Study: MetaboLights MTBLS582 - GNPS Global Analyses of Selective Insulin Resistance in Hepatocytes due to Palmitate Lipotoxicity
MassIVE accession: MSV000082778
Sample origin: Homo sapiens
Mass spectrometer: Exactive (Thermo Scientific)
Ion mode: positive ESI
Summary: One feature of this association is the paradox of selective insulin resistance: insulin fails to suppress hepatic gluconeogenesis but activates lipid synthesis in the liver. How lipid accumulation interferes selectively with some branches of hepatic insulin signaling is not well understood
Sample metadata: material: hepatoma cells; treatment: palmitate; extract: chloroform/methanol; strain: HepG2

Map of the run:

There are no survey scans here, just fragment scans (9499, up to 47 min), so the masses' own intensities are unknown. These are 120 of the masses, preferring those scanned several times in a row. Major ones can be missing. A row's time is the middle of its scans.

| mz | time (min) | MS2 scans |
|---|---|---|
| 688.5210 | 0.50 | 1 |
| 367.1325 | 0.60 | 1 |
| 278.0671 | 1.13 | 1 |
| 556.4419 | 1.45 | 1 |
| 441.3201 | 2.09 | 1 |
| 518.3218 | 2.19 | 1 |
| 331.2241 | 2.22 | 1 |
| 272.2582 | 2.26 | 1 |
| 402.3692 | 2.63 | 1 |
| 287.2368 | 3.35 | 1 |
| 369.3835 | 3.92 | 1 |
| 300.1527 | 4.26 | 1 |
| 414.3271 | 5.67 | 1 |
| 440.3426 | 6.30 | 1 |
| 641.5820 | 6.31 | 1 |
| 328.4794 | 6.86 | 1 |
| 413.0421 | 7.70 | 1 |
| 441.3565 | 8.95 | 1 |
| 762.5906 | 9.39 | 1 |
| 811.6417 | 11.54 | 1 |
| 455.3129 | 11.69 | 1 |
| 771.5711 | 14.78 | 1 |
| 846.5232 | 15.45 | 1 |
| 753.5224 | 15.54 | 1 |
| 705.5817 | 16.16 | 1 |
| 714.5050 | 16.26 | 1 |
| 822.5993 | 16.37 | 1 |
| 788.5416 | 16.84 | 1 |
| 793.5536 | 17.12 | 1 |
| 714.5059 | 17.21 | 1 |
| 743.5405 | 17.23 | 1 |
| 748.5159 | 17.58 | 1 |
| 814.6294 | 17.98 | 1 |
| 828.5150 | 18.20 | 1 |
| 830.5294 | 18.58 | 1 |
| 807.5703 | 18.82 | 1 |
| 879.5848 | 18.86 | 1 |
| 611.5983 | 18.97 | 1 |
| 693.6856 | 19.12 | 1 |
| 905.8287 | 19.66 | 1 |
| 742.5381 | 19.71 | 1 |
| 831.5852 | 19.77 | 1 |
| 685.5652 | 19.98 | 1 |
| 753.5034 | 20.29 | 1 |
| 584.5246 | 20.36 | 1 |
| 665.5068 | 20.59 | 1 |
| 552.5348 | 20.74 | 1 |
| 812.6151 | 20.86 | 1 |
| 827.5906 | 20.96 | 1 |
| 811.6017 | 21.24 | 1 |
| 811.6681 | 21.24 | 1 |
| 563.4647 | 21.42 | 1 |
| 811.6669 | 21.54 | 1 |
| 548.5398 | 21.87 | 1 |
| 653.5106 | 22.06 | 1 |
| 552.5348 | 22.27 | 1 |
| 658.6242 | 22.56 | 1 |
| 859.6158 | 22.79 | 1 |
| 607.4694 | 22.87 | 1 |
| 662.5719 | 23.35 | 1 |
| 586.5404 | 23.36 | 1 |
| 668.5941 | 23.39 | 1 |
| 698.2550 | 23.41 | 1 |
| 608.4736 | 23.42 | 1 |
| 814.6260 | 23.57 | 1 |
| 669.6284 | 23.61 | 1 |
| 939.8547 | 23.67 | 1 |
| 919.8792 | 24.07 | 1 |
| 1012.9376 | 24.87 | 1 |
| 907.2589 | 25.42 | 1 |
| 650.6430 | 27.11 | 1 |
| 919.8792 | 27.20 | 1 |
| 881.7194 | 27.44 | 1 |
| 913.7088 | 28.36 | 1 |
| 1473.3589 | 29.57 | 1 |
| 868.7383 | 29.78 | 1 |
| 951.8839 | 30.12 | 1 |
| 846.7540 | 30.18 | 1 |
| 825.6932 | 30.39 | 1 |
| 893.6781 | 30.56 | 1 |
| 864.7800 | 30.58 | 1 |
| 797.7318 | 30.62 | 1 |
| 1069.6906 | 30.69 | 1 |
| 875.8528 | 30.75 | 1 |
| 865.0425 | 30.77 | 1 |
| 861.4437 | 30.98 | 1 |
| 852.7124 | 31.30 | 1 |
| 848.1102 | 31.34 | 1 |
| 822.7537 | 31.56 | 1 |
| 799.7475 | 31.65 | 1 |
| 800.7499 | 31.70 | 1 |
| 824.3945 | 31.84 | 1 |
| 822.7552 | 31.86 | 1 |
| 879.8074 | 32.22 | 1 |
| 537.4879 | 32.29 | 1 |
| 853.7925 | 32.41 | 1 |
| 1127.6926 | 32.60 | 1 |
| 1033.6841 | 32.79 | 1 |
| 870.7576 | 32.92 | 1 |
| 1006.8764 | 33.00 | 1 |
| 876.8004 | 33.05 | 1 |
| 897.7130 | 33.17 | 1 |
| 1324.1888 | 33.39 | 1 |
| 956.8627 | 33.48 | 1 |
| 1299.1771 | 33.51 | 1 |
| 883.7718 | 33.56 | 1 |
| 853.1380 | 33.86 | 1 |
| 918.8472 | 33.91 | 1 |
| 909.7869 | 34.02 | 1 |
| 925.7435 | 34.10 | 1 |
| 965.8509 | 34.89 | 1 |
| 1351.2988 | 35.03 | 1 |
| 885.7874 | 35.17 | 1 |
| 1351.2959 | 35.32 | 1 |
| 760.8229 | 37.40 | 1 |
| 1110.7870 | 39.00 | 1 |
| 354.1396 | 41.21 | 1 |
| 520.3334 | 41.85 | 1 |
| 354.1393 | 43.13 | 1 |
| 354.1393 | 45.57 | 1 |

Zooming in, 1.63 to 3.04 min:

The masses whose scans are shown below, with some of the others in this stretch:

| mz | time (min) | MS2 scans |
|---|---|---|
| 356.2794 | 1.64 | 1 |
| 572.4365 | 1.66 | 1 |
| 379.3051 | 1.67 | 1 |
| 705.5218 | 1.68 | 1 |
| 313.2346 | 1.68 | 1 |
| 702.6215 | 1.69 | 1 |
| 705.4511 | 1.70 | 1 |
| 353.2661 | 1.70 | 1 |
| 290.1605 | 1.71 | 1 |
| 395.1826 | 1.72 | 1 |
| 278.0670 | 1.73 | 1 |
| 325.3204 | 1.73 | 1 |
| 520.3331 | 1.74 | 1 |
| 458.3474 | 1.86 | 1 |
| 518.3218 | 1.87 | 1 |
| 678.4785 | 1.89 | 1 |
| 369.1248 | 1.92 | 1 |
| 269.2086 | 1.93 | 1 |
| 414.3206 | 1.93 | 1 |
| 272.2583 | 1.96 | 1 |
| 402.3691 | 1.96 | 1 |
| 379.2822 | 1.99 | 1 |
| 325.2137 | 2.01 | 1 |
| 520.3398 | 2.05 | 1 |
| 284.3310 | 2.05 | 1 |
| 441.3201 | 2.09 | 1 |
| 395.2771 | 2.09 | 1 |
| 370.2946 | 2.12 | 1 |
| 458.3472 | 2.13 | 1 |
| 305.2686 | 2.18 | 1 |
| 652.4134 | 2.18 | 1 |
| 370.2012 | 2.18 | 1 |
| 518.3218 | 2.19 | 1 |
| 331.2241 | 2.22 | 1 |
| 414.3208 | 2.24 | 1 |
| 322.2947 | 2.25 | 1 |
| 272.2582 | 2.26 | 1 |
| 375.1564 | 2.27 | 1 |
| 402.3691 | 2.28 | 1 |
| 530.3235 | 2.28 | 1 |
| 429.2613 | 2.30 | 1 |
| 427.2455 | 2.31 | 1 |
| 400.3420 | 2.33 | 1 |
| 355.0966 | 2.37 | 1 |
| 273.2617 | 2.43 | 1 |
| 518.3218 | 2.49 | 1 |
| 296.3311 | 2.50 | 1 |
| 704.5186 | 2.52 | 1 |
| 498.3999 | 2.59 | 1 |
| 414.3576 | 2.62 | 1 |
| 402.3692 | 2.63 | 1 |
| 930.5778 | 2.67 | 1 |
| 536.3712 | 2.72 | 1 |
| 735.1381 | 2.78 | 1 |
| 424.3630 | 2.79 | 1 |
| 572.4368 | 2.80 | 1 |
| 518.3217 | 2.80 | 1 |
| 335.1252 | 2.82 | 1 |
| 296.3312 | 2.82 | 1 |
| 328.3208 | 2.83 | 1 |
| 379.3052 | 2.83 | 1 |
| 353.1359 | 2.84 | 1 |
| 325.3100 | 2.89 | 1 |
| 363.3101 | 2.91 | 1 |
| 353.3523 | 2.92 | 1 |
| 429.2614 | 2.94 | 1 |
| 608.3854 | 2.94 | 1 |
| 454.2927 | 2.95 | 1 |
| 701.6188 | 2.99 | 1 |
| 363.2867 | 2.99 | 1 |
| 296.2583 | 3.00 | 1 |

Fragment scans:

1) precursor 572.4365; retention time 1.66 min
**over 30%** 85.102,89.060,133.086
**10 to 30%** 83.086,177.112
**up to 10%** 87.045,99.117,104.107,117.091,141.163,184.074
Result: Tentatively CCCCCCCCCCOCCOCCOCCOCCOCCOCCOCCOCCOCCO or a related isomer (C28H58O10, [M+NH4]+). Likely class: Organooxygen compounds.
Candidates for C28H58O10 [M+NH4]+, with the chance of each:
- 32% CCCCCCCCCCOCCOCCOCCOCCOCCOCCOCCOCCOCCO
- 4% CC(C)CCCCCCCOCCOCCOCCOCCOCCOCCOCCOCCOCCO
- 64% something else
Peak assignments:
- 83.086 C6H11+
- 85.102 C6H13+
- 89.060 C4H9O2+
- 133.086 C6H13O3+
- 177.112 C8H17O4+

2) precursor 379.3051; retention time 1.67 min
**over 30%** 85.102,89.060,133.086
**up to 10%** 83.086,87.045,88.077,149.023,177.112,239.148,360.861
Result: Tentatively 2-[2-[2-[2-(2-decoxyethoxy)ethoxy]ethoxy]ethoxy]ethanol, CCCCCCCCCCOCCOCCOCCOCCOCCO or a related isomer (C20H42O6, [M+H]+).
Candidates for C20H42O6 [M+H]+, with the chance of each:
- 37% 2-[2-[2-[2-(2-decoxyethoxy)ethoxy]ethoxy]ethoxy]ethanol, CCCCCCCCCCOCCOCCOCCOCCOCCO
- 6% CCCCCCC(C)CCOCCOCCOCCOCCOCCO
- 57% something else
Peak assignments:
- 83.086 C6H11+
- 85.102 C6H13+
- 89.060 C4H9O2+
- 133.086 C6H13O3+
- 177.112 C8H17O4+

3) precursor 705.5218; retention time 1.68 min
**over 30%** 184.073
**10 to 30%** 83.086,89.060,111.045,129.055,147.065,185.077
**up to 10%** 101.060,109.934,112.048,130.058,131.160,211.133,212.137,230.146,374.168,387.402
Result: Low-mass fragments fit 129.055 C6H9O3+, 111.045 C6H7O2+, 89.060 C4H9O2+, 83.086 C6H11+.

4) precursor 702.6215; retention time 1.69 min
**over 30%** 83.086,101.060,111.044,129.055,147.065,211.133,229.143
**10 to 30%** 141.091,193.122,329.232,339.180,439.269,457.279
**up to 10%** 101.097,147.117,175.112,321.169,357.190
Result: Low-mass fragments fit 129.055 C6H9O3+, 111.044 C6H7O2+, 101.097 C6H13O+, 101.060 C5H9O2+, 83.086 C6H11+.

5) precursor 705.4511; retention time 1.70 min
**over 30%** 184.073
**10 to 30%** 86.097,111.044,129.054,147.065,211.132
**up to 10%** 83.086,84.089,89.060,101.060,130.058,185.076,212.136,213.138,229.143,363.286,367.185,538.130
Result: Low-mass fragments fit 111.044 C6H7O2+, 101.060 C5H9O2+, 89.060 C4H9O2+, 86.097 C5H12N+, 83.086 C6H11+.

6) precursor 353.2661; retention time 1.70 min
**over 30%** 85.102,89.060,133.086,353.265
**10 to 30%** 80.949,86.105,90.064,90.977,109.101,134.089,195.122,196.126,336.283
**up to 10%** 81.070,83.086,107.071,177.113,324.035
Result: Low-mass fragments fit 133.086 C6H13O3+, 107.071 C4H11O3+, 89.060 C4H9O2+, 85.102 C6H13+.

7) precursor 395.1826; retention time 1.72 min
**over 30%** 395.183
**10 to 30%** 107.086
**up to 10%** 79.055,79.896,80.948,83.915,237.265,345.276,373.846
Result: Ion C22H28NaO5+, likely [M+Na]+ of C22H28O5; structure open. Likely class: Prenol lipids.
Candidates for C22H28O5 [M+Na]+, with the chance of each:
- 31% Prednylidene, C=C1CC2C3CCC4=CC(=O)C=CC4(C)C3C(O)CC2(C)C1(O)C(=O)CO
- 3% 3-ketotauranin, C=C1CCC2C(C)(C)C(=O)CCC2(C)C1CC1=C(O)C(=O)C(CO)=CC1=O
- 66% something else
Peak assignments:
- 79.055 C6H7+
- 107.086 C8H11+
- 395.183 C22H28NaO5+ (precursor)

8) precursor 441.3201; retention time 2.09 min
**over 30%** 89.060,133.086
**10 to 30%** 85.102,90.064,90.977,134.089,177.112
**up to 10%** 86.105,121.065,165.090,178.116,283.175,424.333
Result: Ion C25H45O6+, likely [M+H]+ of C25H44O6; structure open.
Candidates for C25H44O6 [M+H]+, with the chance of each:
- 47% CCCCCCCCCc1ccc(OCCOCCOCCOCCOCCO)cc1
- 4% CCCCCCCCCc1ccccc1OCCOCCOCCOCCOCCO
- 49% something else
Peak assignments:
- 85.102 C6H13+
- 121.065 C8H9O+

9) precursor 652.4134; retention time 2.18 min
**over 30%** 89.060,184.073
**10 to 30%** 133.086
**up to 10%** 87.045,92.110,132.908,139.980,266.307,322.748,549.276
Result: Low-mass fragments fit 133.086 C6H13O3+, 89.060 C4H9O2+.

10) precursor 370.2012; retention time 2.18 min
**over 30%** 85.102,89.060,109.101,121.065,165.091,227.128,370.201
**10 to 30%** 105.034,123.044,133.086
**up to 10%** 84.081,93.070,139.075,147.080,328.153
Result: Ion formula probably C22H28NO4+.
Peak assignments:
- 85.102 C6H13+
- 93.070 C7H9+
- 105.034 C7H5O+
- 109.101 C8H13+
- 121.065 C8H9O+
- 123.044 C7H7O2+
- 139.075 C8H11O2+
- 147.080 C10H11O+
- 165.091 C10H13O2+
- 370.201 C22H28NO4+ (precursor)

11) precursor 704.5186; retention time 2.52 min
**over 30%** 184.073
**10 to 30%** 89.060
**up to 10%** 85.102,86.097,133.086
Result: Low-mass fragments fit 89.060 C4H9O2+, 86.097 C5H12N+.

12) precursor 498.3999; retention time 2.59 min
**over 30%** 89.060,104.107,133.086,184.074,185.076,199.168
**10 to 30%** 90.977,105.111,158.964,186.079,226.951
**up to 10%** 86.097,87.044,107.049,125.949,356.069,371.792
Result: Low-mass fragments fit 104.107 C5H14NO+, 89.060 C4H9O2+, 87.044 C4H7O2+, 86.097 C5H12N+.

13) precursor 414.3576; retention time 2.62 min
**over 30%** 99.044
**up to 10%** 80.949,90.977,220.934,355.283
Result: Ion formula probably C24H48NO4+.
Peak assignments:
- 99.044 C5H7O2+

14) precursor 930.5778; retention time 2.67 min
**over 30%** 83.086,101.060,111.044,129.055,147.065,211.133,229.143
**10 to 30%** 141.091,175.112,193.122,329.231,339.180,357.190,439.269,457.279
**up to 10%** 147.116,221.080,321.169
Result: Ion C48H84NO16+, likely [M+NH4]+ of C48H80O16; structure open.
Peak assignments:
- 83.086 C6H11+
- 101.060 C5H9O2+
- 111.044 C6H7O2+
- 129.055 C6H9O3+
- 141.091 C8H13O2+
- 147.065 C6H11O4+
- 175.112 C12H15O+
- 193.122 C12H17O2+
- 339.180 C18H27O6+
- 457.279 C34H35N+•

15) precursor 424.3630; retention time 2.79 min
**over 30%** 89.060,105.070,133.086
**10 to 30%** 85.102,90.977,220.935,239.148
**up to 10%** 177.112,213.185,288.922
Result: Likely Laureth-5, CCCCCCCCCCCCOCCOCCOCCOCCOCCO or a close isomer (C22H46O6, [M+NH4]+).
Candidates for C22H46O6 [M+NH4]+, with the chance of each:
- 36% Laureth-5, CCCCCCCCCCCCOCCOCCOCCOCCOCCO
- 17% CCCCCCCCCCC(C)OCCOCCOCCOCCOCCO
- 9% CCCCCCCCCC(CC)OCCOCCOCCOCCOCCO
- 4% CCCCCCCC(CCCC)OCCOCCOCCOCCOCCO
- 34% something else
Peak assignments:
- 85.102 C6H13+
- 105.070 C8H9+

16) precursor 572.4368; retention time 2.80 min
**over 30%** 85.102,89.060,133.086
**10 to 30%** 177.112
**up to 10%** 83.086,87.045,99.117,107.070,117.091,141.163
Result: Tentatively CCCCCCCCCCOCCOCCOCCOCCOCCOCCOCCOCCOCCO or a related isomer (C28H58O10, [M+NH4]+). Likely class: Organooxygen compounds.
Candidates for C28H58O10 [M+NH4]+, with the chance of each:
- 32% CCCCCCCCCCOCCOCCOCCOCCOCCOCCOCCOCCOCCO
- 4% CC(C)CCCCCCCOCCOCCOCCOCCOCCOCCOCCOCCOCCO
- 64% something else
Peak assignments:
- 83.086 C6H11+
- 85.102 C6H13+
- 87.045 C4H7O2+
- 89.060 C4H9O2+
- 117.091 C6H13O2+
- 133.086 C6H13O3+
- 177.112 C8H17O4+

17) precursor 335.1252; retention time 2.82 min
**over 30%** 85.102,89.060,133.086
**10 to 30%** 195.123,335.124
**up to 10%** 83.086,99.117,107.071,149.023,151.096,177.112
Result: Ion C19H20NaO4+, likely [M+Na]+ of C19H20O4; structure open. This ion alone may not settle the call.
Peak assignments:
- 83.086 C6H11+
- 85.102 C6H13+
- 107.071 C4H11O3+
- 149.023 C8H5O3+
- 335.124 C19H20NaO4+ (precursor)

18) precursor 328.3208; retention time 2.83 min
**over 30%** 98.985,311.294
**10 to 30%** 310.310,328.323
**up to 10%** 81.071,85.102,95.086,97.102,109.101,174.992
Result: Composition C20H42NO2+; not identified further. Some main peaks are unassigned, so the spectrum may be mixed.

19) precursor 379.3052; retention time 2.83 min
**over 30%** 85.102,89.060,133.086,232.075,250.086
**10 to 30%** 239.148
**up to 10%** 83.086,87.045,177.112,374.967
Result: Tentatively 2-[2-[2-[2-(2-decoxyethoxy)ethoxy]ethoxy]ethoxy]ethanol, CCCCCCCCCCOCCOCCOCCOCCOCCO or a related isomer (C20H42O6, [M+H]+).
Candidates for C20H42O6 [M+H]+, with the chance of each:
- 36% 2-[2-[2-[2-(2-decoxyethoxy)ethoxy]ethoxy]ethoxy]ethanol, CCCCCCCCCCOCCOCCOCCOCCOCCO
- 6% CCCCCCC(C)CCOCCOCCOCCOCCOCCO
- 58% something else
Peak assignments:
- 83.086 C6H11+
- 85.102 C6H13+
- 89.060 C4H9O2+
- 133.086 C6H13O3+

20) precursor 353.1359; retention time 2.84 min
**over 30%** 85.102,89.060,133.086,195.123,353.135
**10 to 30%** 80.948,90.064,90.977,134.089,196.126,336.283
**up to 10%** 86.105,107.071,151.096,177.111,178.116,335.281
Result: Low-mass fragments fit 133.086 C6H13O3+, 107.071 C4H11O3+, 89.060 C4H9O2+, 85.102 C6H13+.

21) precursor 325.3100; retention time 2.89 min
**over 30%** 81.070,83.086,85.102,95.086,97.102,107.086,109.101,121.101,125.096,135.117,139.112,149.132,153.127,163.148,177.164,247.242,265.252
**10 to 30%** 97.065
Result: Composition C21H41O2+; not identified further. Likely class: Fatty Acyls.
Peak assignments:
- 81.070 C6H9+
- 83.086 C6H11+
- 85.102 C6H13+
- 95.086 C7H11+
- 97.065 C6H9O+
- 97.102 C7H13+
- 107.086 C8H11+
- 109.101 C8H13+
- 121.101 C9H13+
- 125.096 C8H13O+
- 135.117 C10H15+
- 139.112 C9H15O+
- 149.132 C11H17+
- 153.127 C10H17O+
- 163.148 C12H19+
- 177.164 C13H21+

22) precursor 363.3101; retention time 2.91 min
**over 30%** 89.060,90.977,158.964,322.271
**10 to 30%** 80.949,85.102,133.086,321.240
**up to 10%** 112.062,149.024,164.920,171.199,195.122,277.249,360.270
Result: Ion formula probably C20H43O5+. The call may need more than this one scan.

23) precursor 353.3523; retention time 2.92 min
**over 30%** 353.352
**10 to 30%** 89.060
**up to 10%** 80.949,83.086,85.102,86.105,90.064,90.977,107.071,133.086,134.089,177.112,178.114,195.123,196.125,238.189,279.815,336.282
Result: Low-mass fragments fit 133.086 C6H13O3+, 107.071 C4H11O3+, 89.060 C4H9O2+, 85.102 C6H13+, 83.086 C6H11+.

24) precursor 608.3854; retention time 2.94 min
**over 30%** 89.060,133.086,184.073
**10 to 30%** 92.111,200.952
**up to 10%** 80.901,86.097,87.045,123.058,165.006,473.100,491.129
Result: Low-mass fragments fit 89.060 C4H9O2+, 87.045 C4H7O2+, 86.097 C5H12N+.

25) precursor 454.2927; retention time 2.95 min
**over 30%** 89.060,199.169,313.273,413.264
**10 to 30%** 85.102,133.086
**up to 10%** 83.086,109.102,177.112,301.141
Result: Composition C21H45NO7P+; not identified further.
Peak assignments:
- 83.086 C6H11+
- 85.102 C6H13+
- 89.060 C4H9O2+
- 109.102 C8H13+
- 133.086 C6H13O3+
- 199.169 C12H23O2+

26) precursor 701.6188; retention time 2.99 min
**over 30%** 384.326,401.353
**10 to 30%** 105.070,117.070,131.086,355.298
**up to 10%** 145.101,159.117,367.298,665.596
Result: Ion formula probably C44H81N2O4+. Likely class: Fatty Acyls.
Candidates for C44H80N2O4 [M+H]+, with the chance of each:
- 33% CCCCCCC(O)CCCCCCCCCCC(=O)NCc1cccc(CNC(=O)CCCCCCCCCCC(O)CCCCCC)c1
- 67% something else
Peak assignments:
- 105.070 C8H9+
- 117.070 C9H9+
- 131.086 C10H11+
- 145.101 C11H13+

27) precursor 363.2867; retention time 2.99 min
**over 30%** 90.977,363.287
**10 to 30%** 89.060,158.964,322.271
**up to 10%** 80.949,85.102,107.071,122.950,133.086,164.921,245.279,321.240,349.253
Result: Composition C21H40NaO3+; not identified further. This ion alone may not settle the call.

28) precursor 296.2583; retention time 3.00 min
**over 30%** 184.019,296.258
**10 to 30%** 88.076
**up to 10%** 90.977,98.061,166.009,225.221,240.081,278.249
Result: Ion formula probably C18H34NO2+. The call may need more than this one scan.

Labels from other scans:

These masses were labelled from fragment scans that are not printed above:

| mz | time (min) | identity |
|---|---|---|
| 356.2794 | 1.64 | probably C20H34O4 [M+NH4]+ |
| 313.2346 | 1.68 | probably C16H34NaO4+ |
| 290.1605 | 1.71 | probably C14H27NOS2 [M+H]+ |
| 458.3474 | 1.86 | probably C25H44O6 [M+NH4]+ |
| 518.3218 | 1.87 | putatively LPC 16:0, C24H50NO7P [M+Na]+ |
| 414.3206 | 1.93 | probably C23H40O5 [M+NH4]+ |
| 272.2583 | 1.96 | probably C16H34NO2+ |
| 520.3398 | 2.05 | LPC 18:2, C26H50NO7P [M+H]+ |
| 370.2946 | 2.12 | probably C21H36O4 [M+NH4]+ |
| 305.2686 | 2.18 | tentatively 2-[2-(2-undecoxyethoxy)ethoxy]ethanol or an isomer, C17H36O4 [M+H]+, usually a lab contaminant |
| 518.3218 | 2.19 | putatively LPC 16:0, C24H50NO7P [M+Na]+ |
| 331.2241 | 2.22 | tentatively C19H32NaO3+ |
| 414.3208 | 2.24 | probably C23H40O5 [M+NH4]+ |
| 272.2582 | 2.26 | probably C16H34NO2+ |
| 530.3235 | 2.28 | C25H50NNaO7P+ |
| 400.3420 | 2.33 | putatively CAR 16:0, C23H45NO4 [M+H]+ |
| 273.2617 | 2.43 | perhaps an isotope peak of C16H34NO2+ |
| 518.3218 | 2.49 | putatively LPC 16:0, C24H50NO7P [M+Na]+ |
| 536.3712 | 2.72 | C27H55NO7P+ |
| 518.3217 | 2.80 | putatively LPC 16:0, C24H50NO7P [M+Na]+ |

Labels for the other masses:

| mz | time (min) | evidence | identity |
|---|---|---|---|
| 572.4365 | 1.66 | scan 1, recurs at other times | tentatively CCCCCCCCCCOCCOCCOCCOCCOCCOCCOCCOCCOCCO or an isomer, C28H58O10 [M+NH4]+, usually a lab contaminant (perhaps background, or a peak's tail) |
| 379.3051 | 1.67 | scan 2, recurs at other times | tentatively 2-[2-[2-[2-(2-decoxyethoxy)ethoxy]ethoxy]ethoxy]ethanol or an isomer, C20H42O6 [M+H]+, usually a lab contaminant (perhaps background, or a peak's tail) |
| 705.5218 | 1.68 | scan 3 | unknown |
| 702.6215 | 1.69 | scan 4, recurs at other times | unknown (perhaps background, or a peak's tail) |
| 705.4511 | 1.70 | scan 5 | unknown |
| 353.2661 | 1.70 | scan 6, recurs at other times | unknown (perhaps background, or a peak's tail) |
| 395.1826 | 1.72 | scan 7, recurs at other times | probably C22H28O5 [M+Na]+ (perhaps background, or a peak's tail) |
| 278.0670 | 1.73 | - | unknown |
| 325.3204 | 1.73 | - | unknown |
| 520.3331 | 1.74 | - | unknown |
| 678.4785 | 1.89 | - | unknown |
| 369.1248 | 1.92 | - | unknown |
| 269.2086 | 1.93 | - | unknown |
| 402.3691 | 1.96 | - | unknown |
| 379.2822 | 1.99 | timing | probably [M+H-H2O]+ of the molecule that gives 414.3206 (C23H40O5) |
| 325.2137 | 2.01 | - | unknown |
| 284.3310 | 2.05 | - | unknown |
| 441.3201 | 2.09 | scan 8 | probably C25H44O6 [M+H]+ |
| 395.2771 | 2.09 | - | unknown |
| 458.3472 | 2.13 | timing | probably [M+NH4]+ of the molecule that gives 441.3201 (C25H44O6) |
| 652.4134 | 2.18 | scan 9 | unknown |
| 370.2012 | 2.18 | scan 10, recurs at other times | tentatively C22H28NO4+ (perhaps background, or a peak's tail) |
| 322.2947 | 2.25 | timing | probably [M+NH4]+ of the molecule that gives 305.2686 (tentatively 2-[2-(2-undecoxyethoxy)ethoxy]ethanol or an isomer), usually a lab contaminant |
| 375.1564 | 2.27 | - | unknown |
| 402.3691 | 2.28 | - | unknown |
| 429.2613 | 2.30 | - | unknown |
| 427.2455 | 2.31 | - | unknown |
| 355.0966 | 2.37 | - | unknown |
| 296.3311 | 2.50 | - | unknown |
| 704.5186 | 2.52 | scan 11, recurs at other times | unknown (perhaps background, or a peak's tail) |
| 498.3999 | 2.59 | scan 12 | unknown |
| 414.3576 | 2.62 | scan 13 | tentatively C24H48NO4+ |
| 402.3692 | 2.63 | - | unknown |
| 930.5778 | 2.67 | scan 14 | probably C48H80O16 [M+NH4]+ |
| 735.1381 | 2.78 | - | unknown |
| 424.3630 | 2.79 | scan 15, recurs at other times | likely Laureth-5 or an isomer, C22H46O6 [M+NH4]+, usually a lab contaminant (perhaps background, or a peak's tail) |
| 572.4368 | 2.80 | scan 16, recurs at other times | tentatively CCCCCCCCCCOCCOCCOCCOCCOCCOCCOCCOCCOCCO or an isomer, C28H58O10 [M+NH4]+, usually a lab contaminant (perhaps background, or a peak's tail) |
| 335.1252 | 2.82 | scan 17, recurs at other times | probably C19H20O4 [M+Na]+ (perhaps background, or a peak's tail) |
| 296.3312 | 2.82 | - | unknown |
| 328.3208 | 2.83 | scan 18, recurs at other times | probably C20H42NO2+ (the spectrum may be mixed) (perhaps background, or a peak's tail) |
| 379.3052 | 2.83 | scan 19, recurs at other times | tentatively 2-[2-[2-[2-(2-decoxyethoxy)ethoxy]ethoxy]ethoxy]ethanol or an isomer, C20H42O6 [M+H]+, usually a lab contaminant (perhaps background, or a peak's tail) |
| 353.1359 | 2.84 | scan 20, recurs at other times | unknown (perhaps background, or a peak's tail) |
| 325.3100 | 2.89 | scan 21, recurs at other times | C21H41O2+ (perhaps background, or a peak's tail) |
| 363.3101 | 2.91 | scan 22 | tentatively C20H43O5+ |
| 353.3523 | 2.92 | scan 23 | unknown |
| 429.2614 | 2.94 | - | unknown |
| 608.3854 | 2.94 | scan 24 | unknown |
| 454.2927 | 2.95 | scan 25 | C21H45NO7P+ |
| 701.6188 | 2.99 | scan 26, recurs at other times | tentatively C44H81N2O4+ (perhaps background, or a peak's tail) |
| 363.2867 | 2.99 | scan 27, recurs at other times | probably C21H40NaO3+ (perhaps background, or a peak's tail) |
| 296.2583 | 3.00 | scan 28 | tentatively C18H34NO2+ |

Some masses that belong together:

- At 1.93 min, 2 masses probably come from one molecule, C23H40O5: 414.3206 [M+NH4]+ and 379.2822 [M+H-H2O]+.
- At 2.09 min, 2 masses probably come from one molecule, C25H44O6: 441.3201 [M+H]+ and 458.3472 [M+NH4]+.
- At 2.18 min, 2 masses probably come from one molecule, tentatively 2-[2-(2-undecoxyethoxy)ethoxy]ethanol or an isomer (C17H36O4), usually a lab contaminant: 305.2686 [M+H]+ and 322.2947 [M+NH4]+.